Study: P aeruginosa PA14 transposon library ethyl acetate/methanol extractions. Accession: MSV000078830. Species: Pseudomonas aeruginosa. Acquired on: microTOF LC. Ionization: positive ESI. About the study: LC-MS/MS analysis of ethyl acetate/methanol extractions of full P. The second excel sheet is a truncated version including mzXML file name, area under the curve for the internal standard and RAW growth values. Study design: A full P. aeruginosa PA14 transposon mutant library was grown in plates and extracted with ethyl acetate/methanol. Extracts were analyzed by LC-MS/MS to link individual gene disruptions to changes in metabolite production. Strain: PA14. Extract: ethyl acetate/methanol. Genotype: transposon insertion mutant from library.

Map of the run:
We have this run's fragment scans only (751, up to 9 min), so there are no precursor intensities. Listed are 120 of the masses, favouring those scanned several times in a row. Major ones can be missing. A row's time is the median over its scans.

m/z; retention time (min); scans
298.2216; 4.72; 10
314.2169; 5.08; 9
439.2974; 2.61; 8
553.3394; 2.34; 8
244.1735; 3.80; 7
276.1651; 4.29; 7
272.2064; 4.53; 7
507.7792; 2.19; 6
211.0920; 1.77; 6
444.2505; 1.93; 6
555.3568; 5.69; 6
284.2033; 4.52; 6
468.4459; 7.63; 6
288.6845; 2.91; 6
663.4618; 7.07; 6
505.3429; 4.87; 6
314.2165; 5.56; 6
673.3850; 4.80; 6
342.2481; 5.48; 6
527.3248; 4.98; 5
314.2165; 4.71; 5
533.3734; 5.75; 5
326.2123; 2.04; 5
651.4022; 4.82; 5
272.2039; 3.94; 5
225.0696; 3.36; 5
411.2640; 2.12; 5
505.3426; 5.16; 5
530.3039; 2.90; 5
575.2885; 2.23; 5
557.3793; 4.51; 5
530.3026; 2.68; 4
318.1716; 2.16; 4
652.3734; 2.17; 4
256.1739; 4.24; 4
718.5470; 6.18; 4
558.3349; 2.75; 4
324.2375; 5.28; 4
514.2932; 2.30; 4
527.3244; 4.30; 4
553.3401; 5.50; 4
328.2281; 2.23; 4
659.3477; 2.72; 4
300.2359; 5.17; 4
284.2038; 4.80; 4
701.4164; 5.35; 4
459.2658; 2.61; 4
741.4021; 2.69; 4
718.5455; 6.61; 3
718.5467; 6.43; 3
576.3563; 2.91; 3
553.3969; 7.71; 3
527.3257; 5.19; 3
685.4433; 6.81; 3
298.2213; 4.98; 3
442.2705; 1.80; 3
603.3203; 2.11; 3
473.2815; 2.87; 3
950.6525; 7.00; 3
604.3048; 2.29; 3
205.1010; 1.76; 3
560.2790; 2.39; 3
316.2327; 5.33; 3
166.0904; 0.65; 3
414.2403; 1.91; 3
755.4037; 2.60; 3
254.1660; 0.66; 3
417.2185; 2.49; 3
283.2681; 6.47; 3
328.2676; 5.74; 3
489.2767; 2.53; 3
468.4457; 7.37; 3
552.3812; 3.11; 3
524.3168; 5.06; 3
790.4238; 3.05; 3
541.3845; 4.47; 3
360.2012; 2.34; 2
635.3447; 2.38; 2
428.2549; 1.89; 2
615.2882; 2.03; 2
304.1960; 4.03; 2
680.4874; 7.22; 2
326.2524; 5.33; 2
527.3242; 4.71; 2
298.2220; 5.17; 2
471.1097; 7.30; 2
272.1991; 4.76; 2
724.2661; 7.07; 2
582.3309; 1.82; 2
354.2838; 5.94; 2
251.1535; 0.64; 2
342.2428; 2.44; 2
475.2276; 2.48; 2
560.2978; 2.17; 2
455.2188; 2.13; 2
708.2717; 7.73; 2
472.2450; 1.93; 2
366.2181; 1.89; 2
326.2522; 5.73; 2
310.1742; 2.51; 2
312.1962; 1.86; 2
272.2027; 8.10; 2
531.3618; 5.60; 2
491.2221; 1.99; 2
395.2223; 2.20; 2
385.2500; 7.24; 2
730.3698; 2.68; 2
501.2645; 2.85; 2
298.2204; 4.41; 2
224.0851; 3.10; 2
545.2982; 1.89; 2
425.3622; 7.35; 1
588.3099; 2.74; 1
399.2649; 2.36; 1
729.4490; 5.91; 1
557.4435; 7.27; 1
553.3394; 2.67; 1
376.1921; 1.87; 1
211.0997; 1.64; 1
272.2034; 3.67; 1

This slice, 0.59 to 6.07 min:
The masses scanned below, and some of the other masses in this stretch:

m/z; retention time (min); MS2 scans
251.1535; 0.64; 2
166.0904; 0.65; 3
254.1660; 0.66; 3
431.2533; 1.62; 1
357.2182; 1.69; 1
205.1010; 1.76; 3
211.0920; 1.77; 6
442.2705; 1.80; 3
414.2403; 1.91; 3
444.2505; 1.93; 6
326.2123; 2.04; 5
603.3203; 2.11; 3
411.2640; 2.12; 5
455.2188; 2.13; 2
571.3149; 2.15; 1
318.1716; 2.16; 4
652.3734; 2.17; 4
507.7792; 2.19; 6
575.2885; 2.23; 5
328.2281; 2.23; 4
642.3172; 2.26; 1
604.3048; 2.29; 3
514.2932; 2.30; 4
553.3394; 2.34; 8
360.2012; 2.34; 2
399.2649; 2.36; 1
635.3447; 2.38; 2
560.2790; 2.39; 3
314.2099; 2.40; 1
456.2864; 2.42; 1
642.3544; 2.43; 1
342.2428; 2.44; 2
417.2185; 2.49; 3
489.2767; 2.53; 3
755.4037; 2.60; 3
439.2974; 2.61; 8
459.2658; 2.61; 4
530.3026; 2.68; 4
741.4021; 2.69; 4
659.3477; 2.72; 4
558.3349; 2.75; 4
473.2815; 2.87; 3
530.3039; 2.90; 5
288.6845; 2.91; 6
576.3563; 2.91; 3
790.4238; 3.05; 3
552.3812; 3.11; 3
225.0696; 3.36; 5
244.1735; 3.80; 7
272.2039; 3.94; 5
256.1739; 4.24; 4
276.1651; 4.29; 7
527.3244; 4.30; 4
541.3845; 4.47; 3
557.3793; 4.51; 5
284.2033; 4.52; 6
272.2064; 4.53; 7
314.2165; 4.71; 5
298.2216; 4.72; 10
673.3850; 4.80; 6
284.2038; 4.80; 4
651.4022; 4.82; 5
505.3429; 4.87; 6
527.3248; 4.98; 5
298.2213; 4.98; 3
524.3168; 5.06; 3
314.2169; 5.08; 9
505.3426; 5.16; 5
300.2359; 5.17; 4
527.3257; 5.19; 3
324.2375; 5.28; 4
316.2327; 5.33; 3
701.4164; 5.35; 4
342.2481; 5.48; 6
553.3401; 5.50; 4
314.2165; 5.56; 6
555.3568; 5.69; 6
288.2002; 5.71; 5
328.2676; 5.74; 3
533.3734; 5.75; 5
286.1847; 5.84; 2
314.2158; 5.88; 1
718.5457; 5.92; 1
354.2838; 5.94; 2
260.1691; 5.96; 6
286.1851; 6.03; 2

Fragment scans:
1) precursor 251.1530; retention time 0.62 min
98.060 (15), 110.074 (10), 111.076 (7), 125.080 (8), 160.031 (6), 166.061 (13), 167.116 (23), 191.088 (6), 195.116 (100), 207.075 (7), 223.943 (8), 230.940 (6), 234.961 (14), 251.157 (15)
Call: Tentative composition C12H19N4O2+. A better scan would help confirm this. Much of the strong signal is not assigned to this ion.

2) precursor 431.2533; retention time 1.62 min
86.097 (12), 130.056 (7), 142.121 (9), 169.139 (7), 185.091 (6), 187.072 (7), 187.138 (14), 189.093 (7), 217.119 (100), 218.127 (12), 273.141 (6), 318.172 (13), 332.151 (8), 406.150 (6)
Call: Ion C19H35N4O7+, likely [M+H]+ of C19H34N4O7; structure open. A better scan would help confirm this. (p = 0.81).
Peak formulas, by exact mass: 86.097: C5H12N+ | 185.091: C8H13N2O3+ | 187.072: C7H11N2O4+ | 189.093: C12H13O2+ | 217.119: C9H17N2O4+ | 218.127: C12H16N3O+ | 318.172: C18H24NO4+

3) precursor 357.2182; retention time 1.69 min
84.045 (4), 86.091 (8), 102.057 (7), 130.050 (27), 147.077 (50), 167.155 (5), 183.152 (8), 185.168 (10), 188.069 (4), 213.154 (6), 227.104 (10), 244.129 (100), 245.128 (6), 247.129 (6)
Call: Ion C16H29N4O5+, likely [M+H]+ of C16H28N4O5; structure open. A better scan would help confirm this. (p = 0.72).
Possible structures for C16H28N4O5 [M+H]+ (probability): Ile-Pro-Gln, CCC(C)C(N)C(=O)N1CCCC1C(=O)NC(CCC(N)=O)C(=O)O (9%) | Leu-Pro-Gln, CC(C)CC(N)C(=O)N1CCCC1C(=O)NC(CCC(N)=O)C(=O)O (6%) | something else (85%)
Peak formulas, by exact mass: 84.045: C4H6NO+ | 130.050: C5H8NO3+ | 147.077: C5H11N2O3+ | 167.155: C10H19N2+ | 244.129: C10H18N3O4+ | 245.128: C14H17N2O2+ | 247.129: C10H19N2O5+

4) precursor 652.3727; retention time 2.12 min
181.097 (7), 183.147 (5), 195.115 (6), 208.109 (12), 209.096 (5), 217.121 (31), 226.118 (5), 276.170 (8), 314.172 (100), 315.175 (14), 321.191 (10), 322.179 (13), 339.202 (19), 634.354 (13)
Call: Ion C30H50N7O9+, likely [M+H]+ of C30H49N7O9; structure open. (p = 0.90).
Possible structures for C30H49N7O9 [M+H]+ (probability): CC(C)CC(NC(=O)C1CCCN1C(=O)C(N)CCC(N)=O)C(=O)N1CCCC1C(=O)N1CCCC1C(=O)NC(C(=O)O)C(C)O (in silico) (13%) | something else (87%)
Peak formulas, by exact mass: 181.097: C9H13N2O2+ | 195.115: C15H15+ | 208.109: C10H14N3O2+ | 209.096: C15H13O+ | 226.118: C10H16N3O3+ | 276.170: C15H22N3O2+ | 634.354: C30H48N7O8+ (H2O lost)

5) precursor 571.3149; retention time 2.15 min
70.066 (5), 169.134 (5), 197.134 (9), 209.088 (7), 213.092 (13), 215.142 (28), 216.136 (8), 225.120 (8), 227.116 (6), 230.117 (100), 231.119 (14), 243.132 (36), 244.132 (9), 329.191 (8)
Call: Ion C25H43N6O9+, likely [M+H]+ of C25H42N6O9; structure open. A better scan would help confirm this. (p = 0.88).
Possible structures for C25H42N6O9 [M+H]+ (probability): CCC(C)C(NC(=O)C(N)CCC(=O)O)C(=O)NC(C(=O)N1CCCC1C(=O)NC(CC(N)=O)C(=O)O)C(C)C (40%) | something else (60%)
Peak formulas, by exact mass: 70.066: C4H8N+ | 169.134: C9H17N2O+ | 209.088: C5H13N4O5+ | 215.142: C15H19O+ | 225.120: C6H17N4O5+ | 230.117: C14H16NO2+

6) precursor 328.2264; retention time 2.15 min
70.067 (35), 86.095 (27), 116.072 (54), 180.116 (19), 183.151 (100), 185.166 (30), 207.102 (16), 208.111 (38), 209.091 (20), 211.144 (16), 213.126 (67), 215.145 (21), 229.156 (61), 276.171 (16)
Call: Ion C16H30N3O4+, likely [M+H]+ of C16H29N3O4; structure open. A better scan would help confirm this. (p = 0.83).
Possible structures for C16H29N3O4 [M+H]+ (probability): Ile-Pro-Val, CCC(C)C(N)C(=O)N1CCCC1C(=O)NC(C(=O)O)C(C)C (17%) | CCC(C)C(NC(=O)C1CCCN1C(=O)C(N)C(C)C)C(=O)O (6%) | Leu-Pro-Val, CC(C)CC(N)C(=O)N1CCCC1C(=O)NC(C(=O)O)C(C)C (6%) | Diprotin B, CC(C)CC(NC(=O)C1CCCN1C(=O)C(N)C(C)C)C(=O)O (5%) | something else (66%)
Peak formulas, by exact mass: 70.067: C4H8N+ | 86.095: C5H12N+ | 116.072: C5H10NO2+ | 183.151: C10H19N2O+ | 185.166: C10H21N2O+ | 211.144: C11H19N2O2+ | 213.126: C15H17O+ | 215.145: C15H19O+ | 229.156: C11H21N2O3+ (C5H9NO lost) | 276.171: C15H22N3O2+

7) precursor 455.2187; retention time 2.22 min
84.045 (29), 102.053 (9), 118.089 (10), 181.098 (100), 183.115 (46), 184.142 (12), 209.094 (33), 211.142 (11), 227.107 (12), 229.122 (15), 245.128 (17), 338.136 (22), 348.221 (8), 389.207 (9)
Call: Ion C20H31N4O8+, likely [M+H]+ of C20H30N4O8; structure open. A better scan would help confirm this. (p = 0.82).
Possible structures for C20H30N4O8 [M+H]+ (probability): CC(C)C(NC(=O)C1CCCN1C(=O)C(CCC(=O)O)NC(=O)C1CCC(=O)N1)C(=O)O (in silico) (18%) | something else (82%)
Peak formulas, by exact mass: 84.045: C4H6NO+ | 181.098: C9H13N2O2+ | 183.115: C14H15+ | 227.107: C15H15O2+ | 229.122: C15H17O2+ | 245.128: C14H17N2O2+ | 338.136: C15H20N3O6+ | 389.207: C16H29N4O7+ (C4H2O lost)

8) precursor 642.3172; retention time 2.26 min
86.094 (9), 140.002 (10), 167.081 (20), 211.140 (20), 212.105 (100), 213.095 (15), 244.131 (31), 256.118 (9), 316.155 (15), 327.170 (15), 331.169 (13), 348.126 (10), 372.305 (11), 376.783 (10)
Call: Ion C27H44N7O11+, likely [M+H]+ of C27H43N7O11; structure open. A better scan would help confirm this. (p = 0.75).
Peak formulas, by exact mass: 167.081: C8H11N2O2+ | 211.140: C6H19N4O4+ | 372.305: C17H38N7O2+

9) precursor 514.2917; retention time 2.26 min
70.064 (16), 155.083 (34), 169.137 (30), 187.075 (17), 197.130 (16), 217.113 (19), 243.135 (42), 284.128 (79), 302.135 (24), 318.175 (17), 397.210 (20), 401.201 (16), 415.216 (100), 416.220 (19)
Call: Ion C23H40N5O8+, likely [M+H]+ of C23H39N5O8; structure open. A better scan would help confirm this. (p = 0.89).
Peak formulas, by exact mass: 70.064: C4H8N+ | 155.083: C7H11N2O2+ | 187.075: C12H11O2+ | 243.135: C11H19N2O4+ | 302.135: C12H20N3O6+ | 318.175: C12H24N5O5+ | 397.210: C18H29N4O6+ | 401.201: C17H29N4O7+ | 415.216: C18H31N4O7+ (C5H9NO lost)

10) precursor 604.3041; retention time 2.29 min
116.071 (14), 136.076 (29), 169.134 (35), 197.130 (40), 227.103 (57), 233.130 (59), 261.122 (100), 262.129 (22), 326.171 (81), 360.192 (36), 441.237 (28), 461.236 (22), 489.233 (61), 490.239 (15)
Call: Likely beta-casochemotide-1, CC(C)C(NC(=O)C1CCCN1C(=O)C(N)Cc1ccc(O)cc1)C(=O)NC(CCC(=O)O)C(=O)N1CCCC1C(=O)O or a close isomer (C29H41N5O9, [M+H]+). (p = 0.73). Class: Polypeptides.
Peak formulas, by exact mass: 116.071: C5H10NO2+ | 136.076: C8H10NO+ | 169.134: C9H17N2O+ | 227.103: C10H15N2O4+ | 261.122: C14H17N2O3+ | 326.171: C15H24N3O5+ | 461.236: C23H33N4O6+ | 489.233: C24H33N4O7+

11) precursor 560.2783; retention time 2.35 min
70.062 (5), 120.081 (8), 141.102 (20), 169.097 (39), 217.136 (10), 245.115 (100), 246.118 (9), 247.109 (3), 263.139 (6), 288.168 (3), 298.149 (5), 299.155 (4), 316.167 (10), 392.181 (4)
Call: Likely CC(N)C(=O)N1CCCC1C(=O)NC(Cc1ccccc1)C(=O)N1CCCC1C(=O)NC(CCC(=O)O)C(=O)O or a close isomer (C27H37N5O8, [M+H]+). (p = 0.76).
Peak formulas, by exact mass: 120.081: C8H10N+ | 141.102: C7H13N2O+ | 169.097: C8H13N2O2+ | 217.136: C13H17N2O+ | 263.139: C14H19N2O3+

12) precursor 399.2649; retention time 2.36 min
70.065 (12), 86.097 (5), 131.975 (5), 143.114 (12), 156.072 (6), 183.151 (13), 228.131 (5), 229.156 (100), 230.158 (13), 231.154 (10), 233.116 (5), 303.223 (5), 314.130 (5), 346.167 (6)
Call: Ion C19H35N4O5+, likely [M+H]+ of C19H34N4O5; structure open. A better scan would help confirm this. (p = 0.81).
Possible structures for C19H34N4O5 [M+H]+ (probability): CCC(C)C(NC(=O)C1CCCN1C(=O)C(NC(=O)C(C)N)C(C)C)C(=O)O (17%) | something else (83%)
Peak formulas, by exact mass: 70.065: C4H8N+ | 86.097: C5H12N+ | 183.151: C10H19N2O+ | 229.156: C11H21N2O3+ | 233.116: C9H17N2O5+

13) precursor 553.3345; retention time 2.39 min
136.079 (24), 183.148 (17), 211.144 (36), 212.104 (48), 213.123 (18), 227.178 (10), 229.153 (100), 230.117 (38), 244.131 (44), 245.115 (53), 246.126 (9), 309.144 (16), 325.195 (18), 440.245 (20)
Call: Ion C26H45N6O7+, likely [M+H]+ of C26H44N6O7; structure open. A better scan would help confirm this. (p = 0.83).
Peak formulas, by exact mass: 211.144: C11H19N2O2+ | 212.104: C9H14N3O3+ | 213.123: C10H17N2O3+ | 227.178: C17H23+ | 229.153: C11H21N2O3+ | 230.117: C14H16NO2+ | 309.144: C15H21N2O5+ | 440.245: C20H34N5O6+

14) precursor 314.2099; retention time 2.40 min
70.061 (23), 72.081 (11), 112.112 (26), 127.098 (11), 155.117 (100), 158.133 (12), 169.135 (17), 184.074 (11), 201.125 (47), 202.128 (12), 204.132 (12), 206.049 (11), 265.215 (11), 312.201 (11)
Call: Tentative composition C15H28N3O4+. A better scan would help confirm this. (p = 0.74).
Peak formulas, by exact mass: 72.081: C4H10N+ | 112.112: C7H14N+ | 155.117: C8H15N2O+ | 169.135: C9H17N2O+ | 204.132: C8H18N3O3+

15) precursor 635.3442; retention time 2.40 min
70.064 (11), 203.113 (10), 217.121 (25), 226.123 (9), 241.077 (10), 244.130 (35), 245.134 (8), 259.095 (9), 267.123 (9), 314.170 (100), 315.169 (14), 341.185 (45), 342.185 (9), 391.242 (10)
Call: Tentative composition C30H47N6O9+. A better scan would help confirm this. (p = 0.72).
Peak formulas, by exact mass: 70.064: C4H8N+ | 203.113: C7H15N4O3+ | 226.123: C15H16NO+

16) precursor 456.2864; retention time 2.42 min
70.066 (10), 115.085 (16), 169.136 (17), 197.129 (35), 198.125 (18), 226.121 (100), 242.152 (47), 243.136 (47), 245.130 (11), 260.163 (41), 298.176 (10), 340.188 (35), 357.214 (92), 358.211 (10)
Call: Ion C21H38N5O6+, likely [M+H]+ of C21H37N5O6; structure open. A better scan would help confirm this. (p = 0.85).
Possible structures for C21H37N5O6 [M+H]+ (probability): CC(C)CC(NC(=O)C(CCC(N)=O)NC(=O)C1CCCN1C(=O)C(N)C(C)C)C(=O)O (in silico) (12%) | CCC(C)C(NC(=O)C(CCC(N)=O)NC(=O)C1CCCN1C(=O)C(N)C(C)C)C(=O)O (in silico) (4%) | something else (84%)
Peak formulas, by exact mass: 70.066: C4H8N+ | 197.129: C10H17N2O2+ | 298.176: C14H24N3O4+ | 340.188: C16H26N3O5+ | 357.214: C16H29N4O5+ (C5H9NO lost)

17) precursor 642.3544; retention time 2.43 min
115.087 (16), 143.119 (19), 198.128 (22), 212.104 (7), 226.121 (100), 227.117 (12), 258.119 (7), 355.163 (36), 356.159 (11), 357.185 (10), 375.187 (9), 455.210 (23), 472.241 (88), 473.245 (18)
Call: Tentative composition C28H48N7O10+. A better scan would help confirm this. (p = 0.71).
Peak formulas, by exact mass: 115.087: C5H11N2O+ | 143.119: C7H15N2O+ | 198.128: C14H16N+ | 227.117: C14H15N2O+

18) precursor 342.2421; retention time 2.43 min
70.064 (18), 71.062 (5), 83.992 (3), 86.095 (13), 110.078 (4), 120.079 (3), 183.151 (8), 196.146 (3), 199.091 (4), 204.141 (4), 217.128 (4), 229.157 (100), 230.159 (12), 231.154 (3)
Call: [M+H]+ of C17H31N3O4; a weak lead is diprotin A, CCC(C)C(N)C(=O)N1CCCC1C(=O)NC(C(=O)O)C(C)CC or something close to it. (p = 0.58).
Possible structures for C17H31N3O4 [M+H]+ (probability): diprotin A, CCC(C)C(N)C(=O)N1CCCC1C(=O)NC(C(=O)O)C(C)CC (22%) | something else (78%)
Peak formulas, by exact mass: 70.064: C4H8N+ | 71.062: C3H7N2+ | 86.095: C5H12N+ | 183.151: C10H19N2O+

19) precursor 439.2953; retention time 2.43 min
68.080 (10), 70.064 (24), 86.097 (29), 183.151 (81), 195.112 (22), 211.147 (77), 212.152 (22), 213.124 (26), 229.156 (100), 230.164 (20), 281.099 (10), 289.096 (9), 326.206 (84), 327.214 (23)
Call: Ion C22H39N4O5+, likely [M+H]+ of C22H38N4O5; structure open. A better scan would help confirm this. (p = 0.81).
Peak formulas, by exact mass: 70.064: C4H8N+ | 86.097: C5H12N+ | 183.151: C10H19N2O+ | 195.112: C10H15N2O2+ | 211.147: C16H19+ | 213.124: C10H17N2O3+ | 230.164: C14H20N3+ | 326.206: C16H28N3O4+

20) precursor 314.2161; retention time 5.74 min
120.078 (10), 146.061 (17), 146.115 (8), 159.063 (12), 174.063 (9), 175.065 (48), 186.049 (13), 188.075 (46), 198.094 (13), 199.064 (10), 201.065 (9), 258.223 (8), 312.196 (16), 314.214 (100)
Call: Reads as metal adduct ion. A better scan would help confirm this. (p = 0.66)

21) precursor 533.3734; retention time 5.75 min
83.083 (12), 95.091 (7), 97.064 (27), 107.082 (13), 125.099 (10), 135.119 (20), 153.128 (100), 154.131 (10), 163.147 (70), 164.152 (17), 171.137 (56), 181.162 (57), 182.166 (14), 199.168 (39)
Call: [M+H]+ of C28H52O9; a weak lead is CCCCCCCCCC(CC(=O)OC(CCCCCCC)CC(=O)O)OC1OC(C)C(O)C(O)C1O or something close to it. (p = 0.52).
Possible structures for C28H52O9 [M+H]+ (probability): CCCCCCCCCC(CC(=O)OC(CCCCCCC)CC(=O)O)OC1OC(C)C(O)C(O)C1O (26%) | CCCCCCCCCC(CC(=O)O)OC(=O)CC(CCCCCCC)OC1OC(C)C(O)C(O)C1O (18%) | something else (56%)
Peak formulas, by exact mass: 97.064: C6H9O+ | 153.128: C10H17O+ | 163.147: C12H19+ | 171.137: C10H19O2+ | 199.168: C12H23O2+

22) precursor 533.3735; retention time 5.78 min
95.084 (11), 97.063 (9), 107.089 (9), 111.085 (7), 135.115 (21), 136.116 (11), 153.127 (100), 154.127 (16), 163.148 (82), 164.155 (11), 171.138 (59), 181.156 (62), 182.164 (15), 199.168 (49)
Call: [M+H]+ of C28H52O9; a weak lead is CCCCCCCCCC(CC(=O)OC(CCCCCCC)CC(=O)O)OC1OC(C)C(O)C(O)C1O or something close to it. (p = 0.52).
Possible structures for C28H52O9 [M+H]+ (probability): CCCCCCCCCC(CC(=O)OC(CCCCCCC)CC(=O)O)OC1OC(C)C(O)C(O)C1O (26%) | CCCCCCCCCC(CC(=O)O)OC(=O)CC(CCCCCCC)OC1OC(C)C(O)C(O)C1O (18%) | something else (56%)
Peak formulas, by exact mass: 95.084: C7H11+ | 135.115: C10H15+ | 153.127: C10H17O+ | 163.148: C12H19+ | 171.138: C10H19O2+ | 199.168: C12H23O2+

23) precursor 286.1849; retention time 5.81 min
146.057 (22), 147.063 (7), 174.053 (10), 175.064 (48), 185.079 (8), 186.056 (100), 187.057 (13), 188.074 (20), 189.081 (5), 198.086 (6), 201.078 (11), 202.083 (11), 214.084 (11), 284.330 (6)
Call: Reads as calcium adduct ion (CaC15H29NNa+). (p = 0.79)

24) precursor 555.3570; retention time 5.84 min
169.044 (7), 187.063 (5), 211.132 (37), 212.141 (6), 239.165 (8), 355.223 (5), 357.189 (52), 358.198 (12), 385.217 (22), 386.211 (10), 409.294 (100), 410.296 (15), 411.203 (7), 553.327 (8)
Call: Appears at about the same time as scan 21, and together they fit one molecule, C28H52O9, as [M+H]+ there and [M+Na]+ here. Going by this scan only: [M+Na]+ of C28H52O9; a weak lead is CCCCCCCCCC(CC(=O)O)OC(=O)CC(CCCCCCC)OC1OC(C)C(O)C(O)C1O or something close to it. (p = 0.51). Class: Fatty Acyls.
Possible structures for C28H52O9 [M+Na]+ (probability): CCCCCCCCCC(CC(=O)O)OC(=O)CC(CCCCCCC)OC1OC(C)C(O)C(O)C1O (41%) | CCCCCCCCCC(CC(=O)OC(CCCCCCC)CC(=O)O)OC1OC(C)C(O)C(O)C1O (14%) | something else (45%)
Peak formulas, by exact mass: 239.165: C14H23O3+ | 385.217: C18H34NaO7+ | 411.203: C19H32NaO8+

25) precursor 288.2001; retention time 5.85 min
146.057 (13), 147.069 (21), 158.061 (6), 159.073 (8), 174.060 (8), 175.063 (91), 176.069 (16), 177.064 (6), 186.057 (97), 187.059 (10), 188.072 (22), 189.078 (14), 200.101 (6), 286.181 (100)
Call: Reads as calcium adduct ion (CaC17H30N+). (p = 0.56)

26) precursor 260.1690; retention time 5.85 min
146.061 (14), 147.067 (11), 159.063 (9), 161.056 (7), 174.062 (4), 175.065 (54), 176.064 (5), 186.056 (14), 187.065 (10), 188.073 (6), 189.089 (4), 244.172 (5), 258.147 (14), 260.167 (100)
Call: Ion C16H22NO2+, likely [M+H]+ of C16H21NO2; structure open.

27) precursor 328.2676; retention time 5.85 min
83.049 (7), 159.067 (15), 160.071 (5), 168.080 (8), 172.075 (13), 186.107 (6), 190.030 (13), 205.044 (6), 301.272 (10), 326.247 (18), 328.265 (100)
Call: Tentative composition C22H34NO+. A better scan would help confirm this.

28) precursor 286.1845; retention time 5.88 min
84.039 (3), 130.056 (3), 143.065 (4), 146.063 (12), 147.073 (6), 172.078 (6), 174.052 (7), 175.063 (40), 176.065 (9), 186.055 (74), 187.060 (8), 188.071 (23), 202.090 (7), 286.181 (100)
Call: Reads as calcium adduct ion (CaC17H28N+). (p = 0.81)

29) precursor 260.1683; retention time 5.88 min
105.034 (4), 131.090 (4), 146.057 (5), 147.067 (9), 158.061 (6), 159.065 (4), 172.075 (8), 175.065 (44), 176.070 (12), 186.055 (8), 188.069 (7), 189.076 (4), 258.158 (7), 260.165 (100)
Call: Ion C16H22NO2+, likely [M+H]+ of C16H21NO2; structure open.

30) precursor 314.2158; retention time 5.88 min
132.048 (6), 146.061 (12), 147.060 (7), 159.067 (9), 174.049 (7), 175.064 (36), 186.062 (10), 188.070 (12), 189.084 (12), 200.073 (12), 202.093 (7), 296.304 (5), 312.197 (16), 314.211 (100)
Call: Tentative composition C20H28NO2+. A better scan would help confirm this.

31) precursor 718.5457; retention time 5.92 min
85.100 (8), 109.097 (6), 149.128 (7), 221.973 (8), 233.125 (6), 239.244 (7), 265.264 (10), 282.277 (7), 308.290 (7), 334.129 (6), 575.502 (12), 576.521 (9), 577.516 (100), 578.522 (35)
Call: Tentative composition C39H77NO8P+. (p = 0.75).
Peak formulas, by exact mass: 85.100: C6H13+ | 282.277: C18H36NO+ | 575.502: C37H67O4+ | 577.516: C37H69O4+ | 578.522: C33H73NO4P+

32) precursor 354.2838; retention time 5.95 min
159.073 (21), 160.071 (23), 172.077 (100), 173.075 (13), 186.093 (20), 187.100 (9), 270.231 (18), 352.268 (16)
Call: Tentative composition C24H36NO+. A better scan would help confirm this. (p = 0.75).
Possible structures for C24H35NO [M+H]+ (probability): 1-methyl-2-[(Z)-tetradec-3-enyl]quinolin-4-one, CCCCCCCCCCC=CCCc1cc(=O)c2ccccc2n1C (8%) | 1-methyl-2-[(Z)-tetradec-4-enyl]quinolin-4-one, CCCCCCCCCC=CCCCc1cc(=O)c2ccccc2n1C (7%) | CCCCCC=CCCCCCCCCc1cc(=O)c2ccccc2[nH]1 (in silico) (6%) | 1-methyl-2-[(Z)-tetradec-5-enyl]quinolin-4-one, CCCCCCCCC=CCCCCc1cc(=O)c2ccccc2n1C (5%) | something else (74%)
Peak formulas, by exact mass: 172.077: C11H10NO+ | 186.093: C12H12NO+

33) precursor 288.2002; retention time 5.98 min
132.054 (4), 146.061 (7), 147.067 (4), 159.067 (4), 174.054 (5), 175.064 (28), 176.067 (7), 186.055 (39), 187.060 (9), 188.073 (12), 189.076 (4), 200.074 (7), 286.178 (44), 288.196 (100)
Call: Reads as calcium adduct ion (CaC17H30N+). (p = 0.56)

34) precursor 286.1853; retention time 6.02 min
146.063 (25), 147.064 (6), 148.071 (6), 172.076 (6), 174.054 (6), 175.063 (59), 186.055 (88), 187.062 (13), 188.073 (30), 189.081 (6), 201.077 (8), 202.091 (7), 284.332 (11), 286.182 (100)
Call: Reads as calcium adduct ion (CaC15H29NNa+). (p = 0.79)

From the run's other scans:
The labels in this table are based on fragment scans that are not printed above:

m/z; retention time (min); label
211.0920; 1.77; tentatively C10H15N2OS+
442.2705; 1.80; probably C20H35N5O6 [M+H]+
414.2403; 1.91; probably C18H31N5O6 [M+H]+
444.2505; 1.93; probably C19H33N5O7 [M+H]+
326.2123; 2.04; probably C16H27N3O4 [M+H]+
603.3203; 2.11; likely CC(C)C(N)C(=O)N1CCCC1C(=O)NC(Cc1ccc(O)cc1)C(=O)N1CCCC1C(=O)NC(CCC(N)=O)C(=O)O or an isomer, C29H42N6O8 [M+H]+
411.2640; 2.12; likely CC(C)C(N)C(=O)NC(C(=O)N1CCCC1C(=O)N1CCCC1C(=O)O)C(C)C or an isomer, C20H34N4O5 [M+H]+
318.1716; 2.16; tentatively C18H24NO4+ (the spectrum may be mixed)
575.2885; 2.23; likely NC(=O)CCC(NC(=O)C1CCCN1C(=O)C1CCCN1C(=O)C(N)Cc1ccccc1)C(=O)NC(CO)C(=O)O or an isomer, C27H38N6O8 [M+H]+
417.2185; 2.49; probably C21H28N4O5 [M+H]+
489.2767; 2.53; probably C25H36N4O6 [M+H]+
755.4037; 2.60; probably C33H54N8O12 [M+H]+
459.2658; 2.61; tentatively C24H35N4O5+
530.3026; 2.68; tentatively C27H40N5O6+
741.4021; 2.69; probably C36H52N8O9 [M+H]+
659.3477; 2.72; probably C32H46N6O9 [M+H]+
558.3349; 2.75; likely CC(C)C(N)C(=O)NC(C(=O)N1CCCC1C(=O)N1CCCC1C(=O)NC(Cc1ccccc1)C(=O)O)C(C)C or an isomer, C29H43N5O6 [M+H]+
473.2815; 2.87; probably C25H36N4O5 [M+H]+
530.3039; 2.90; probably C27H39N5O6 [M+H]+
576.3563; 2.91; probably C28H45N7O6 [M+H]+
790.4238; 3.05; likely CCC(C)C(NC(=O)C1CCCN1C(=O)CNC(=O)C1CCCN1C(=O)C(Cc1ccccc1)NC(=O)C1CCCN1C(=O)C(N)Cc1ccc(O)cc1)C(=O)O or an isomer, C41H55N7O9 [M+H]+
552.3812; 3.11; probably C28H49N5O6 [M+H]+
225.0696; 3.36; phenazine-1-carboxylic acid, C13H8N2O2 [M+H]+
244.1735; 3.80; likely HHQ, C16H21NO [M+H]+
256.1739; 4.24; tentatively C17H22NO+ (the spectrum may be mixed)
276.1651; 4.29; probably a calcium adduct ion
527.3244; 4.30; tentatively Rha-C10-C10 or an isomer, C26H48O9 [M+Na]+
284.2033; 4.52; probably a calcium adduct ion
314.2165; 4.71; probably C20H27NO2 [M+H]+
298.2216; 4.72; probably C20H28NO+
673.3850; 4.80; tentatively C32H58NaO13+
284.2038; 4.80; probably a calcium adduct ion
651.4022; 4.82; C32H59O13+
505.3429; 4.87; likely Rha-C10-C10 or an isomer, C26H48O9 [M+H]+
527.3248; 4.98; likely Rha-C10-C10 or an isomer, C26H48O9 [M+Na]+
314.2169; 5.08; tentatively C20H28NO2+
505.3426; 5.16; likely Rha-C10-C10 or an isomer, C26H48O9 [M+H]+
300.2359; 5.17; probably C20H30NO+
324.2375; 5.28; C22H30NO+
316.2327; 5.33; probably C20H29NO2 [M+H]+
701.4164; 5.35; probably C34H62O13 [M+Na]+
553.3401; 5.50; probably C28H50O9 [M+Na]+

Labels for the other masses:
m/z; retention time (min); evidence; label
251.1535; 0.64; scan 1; tentatively C12H19N4O2+ (the spectrum may be mixed)
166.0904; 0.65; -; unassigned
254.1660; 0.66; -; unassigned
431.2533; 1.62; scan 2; probably C19H34N4O7 [M+H]+
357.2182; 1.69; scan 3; probably C16H28N4O5 [M+H]+
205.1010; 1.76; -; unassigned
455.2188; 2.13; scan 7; probably C20H30N4O8 [M+H]+
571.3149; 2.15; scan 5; probably C25H42N6O9 [M+H]+
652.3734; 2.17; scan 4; probably C30H49N7O9 [M+H]+
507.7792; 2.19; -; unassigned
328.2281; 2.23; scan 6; probably C16H29N3O4 [M+H]+
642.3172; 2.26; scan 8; probably C27H43N7O11 [M+H]+
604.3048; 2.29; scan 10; likely beta-casochemotide-1 or an isomer, C29H41N5O9 [M+H]+
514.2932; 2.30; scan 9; probably C23H39N5O8 [M+H]+
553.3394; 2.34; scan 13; probably C26H44N6O7 [M+H]+
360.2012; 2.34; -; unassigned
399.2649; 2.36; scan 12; probably C19H34N4O5 [M+H]+
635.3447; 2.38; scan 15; tentatively C30H47N6O9+
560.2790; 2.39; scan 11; likely CC(N)C(=O)N1CCCC1C(=O)NC(Cc1ccccc1)C(=O)N1CCCC1C(=O)NC(CCC(=O)O)C(=O)O or an isomer, C27H37N5O8 [M+H]+
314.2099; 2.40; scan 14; tentatively C15H28N3O4+
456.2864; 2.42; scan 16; probably C21H37N5O6 [M+H]+
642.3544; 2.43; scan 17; tentatively C28H48N7O10+
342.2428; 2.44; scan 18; tentatively diprotin A or an isomer, C17H31N3O4 [M+H]+
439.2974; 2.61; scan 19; probably C22H38N4O5 [M+H]+
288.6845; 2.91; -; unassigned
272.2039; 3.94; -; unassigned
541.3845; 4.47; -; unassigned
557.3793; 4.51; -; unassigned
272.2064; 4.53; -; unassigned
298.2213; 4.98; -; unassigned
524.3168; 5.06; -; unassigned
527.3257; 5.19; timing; probably [M+Na]+ of the molecule that gives 505.3426 (likely Rha-C10-C10 or an isomer)
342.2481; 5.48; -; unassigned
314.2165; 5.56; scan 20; probably a metal adduct ion
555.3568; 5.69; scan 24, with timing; tentatively CCCCCCCCCC(CC(=O)O)OC(=O)CC(CCCCCCC)OC1OC(C)C(O)C(O)C1O or an isomer, C28H52O9 [M+Na]+, though it may just be [M+Na]+ of the molecule that gives 533.3734 (C28H52O9)
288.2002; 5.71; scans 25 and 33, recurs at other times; probably a calcium adduct ion (perhaps background, or a peak's tail)
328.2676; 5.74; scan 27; tentatively C22H34NO+
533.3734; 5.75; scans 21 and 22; tentatively CCCCCCCCCC(CC(=O)OC(CCCCCCC)CC(=O)O)OC1OC(C)C(O)C(O)C1O or an isomer, C28H52O9 [M+H]+
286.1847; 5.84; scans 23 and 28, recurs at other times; probably a calcium adduct ion (perhaps background, or a peak's tail)
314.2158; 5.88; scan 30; tentatively C20H28NO2+
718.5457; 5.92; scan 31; tentatively C39H77NO8P+
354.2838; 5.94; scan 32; tentatively C24H36NO+
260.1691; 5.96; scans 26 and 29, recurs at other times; probably C16H21NO2 [M+H]+ (perhaps background, or a peak's tail)
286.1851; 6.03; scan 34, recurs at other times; probably a calcium adduct ion (perhaps background, or a peak's tail)

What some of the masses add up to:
- At 5.16 min, 2 masses probably come from one molecule, likely Rha-C10-C10 or an isomer (C26H48O9): 505.3426 [M+H]+ and 527.3257 [M+Na]+.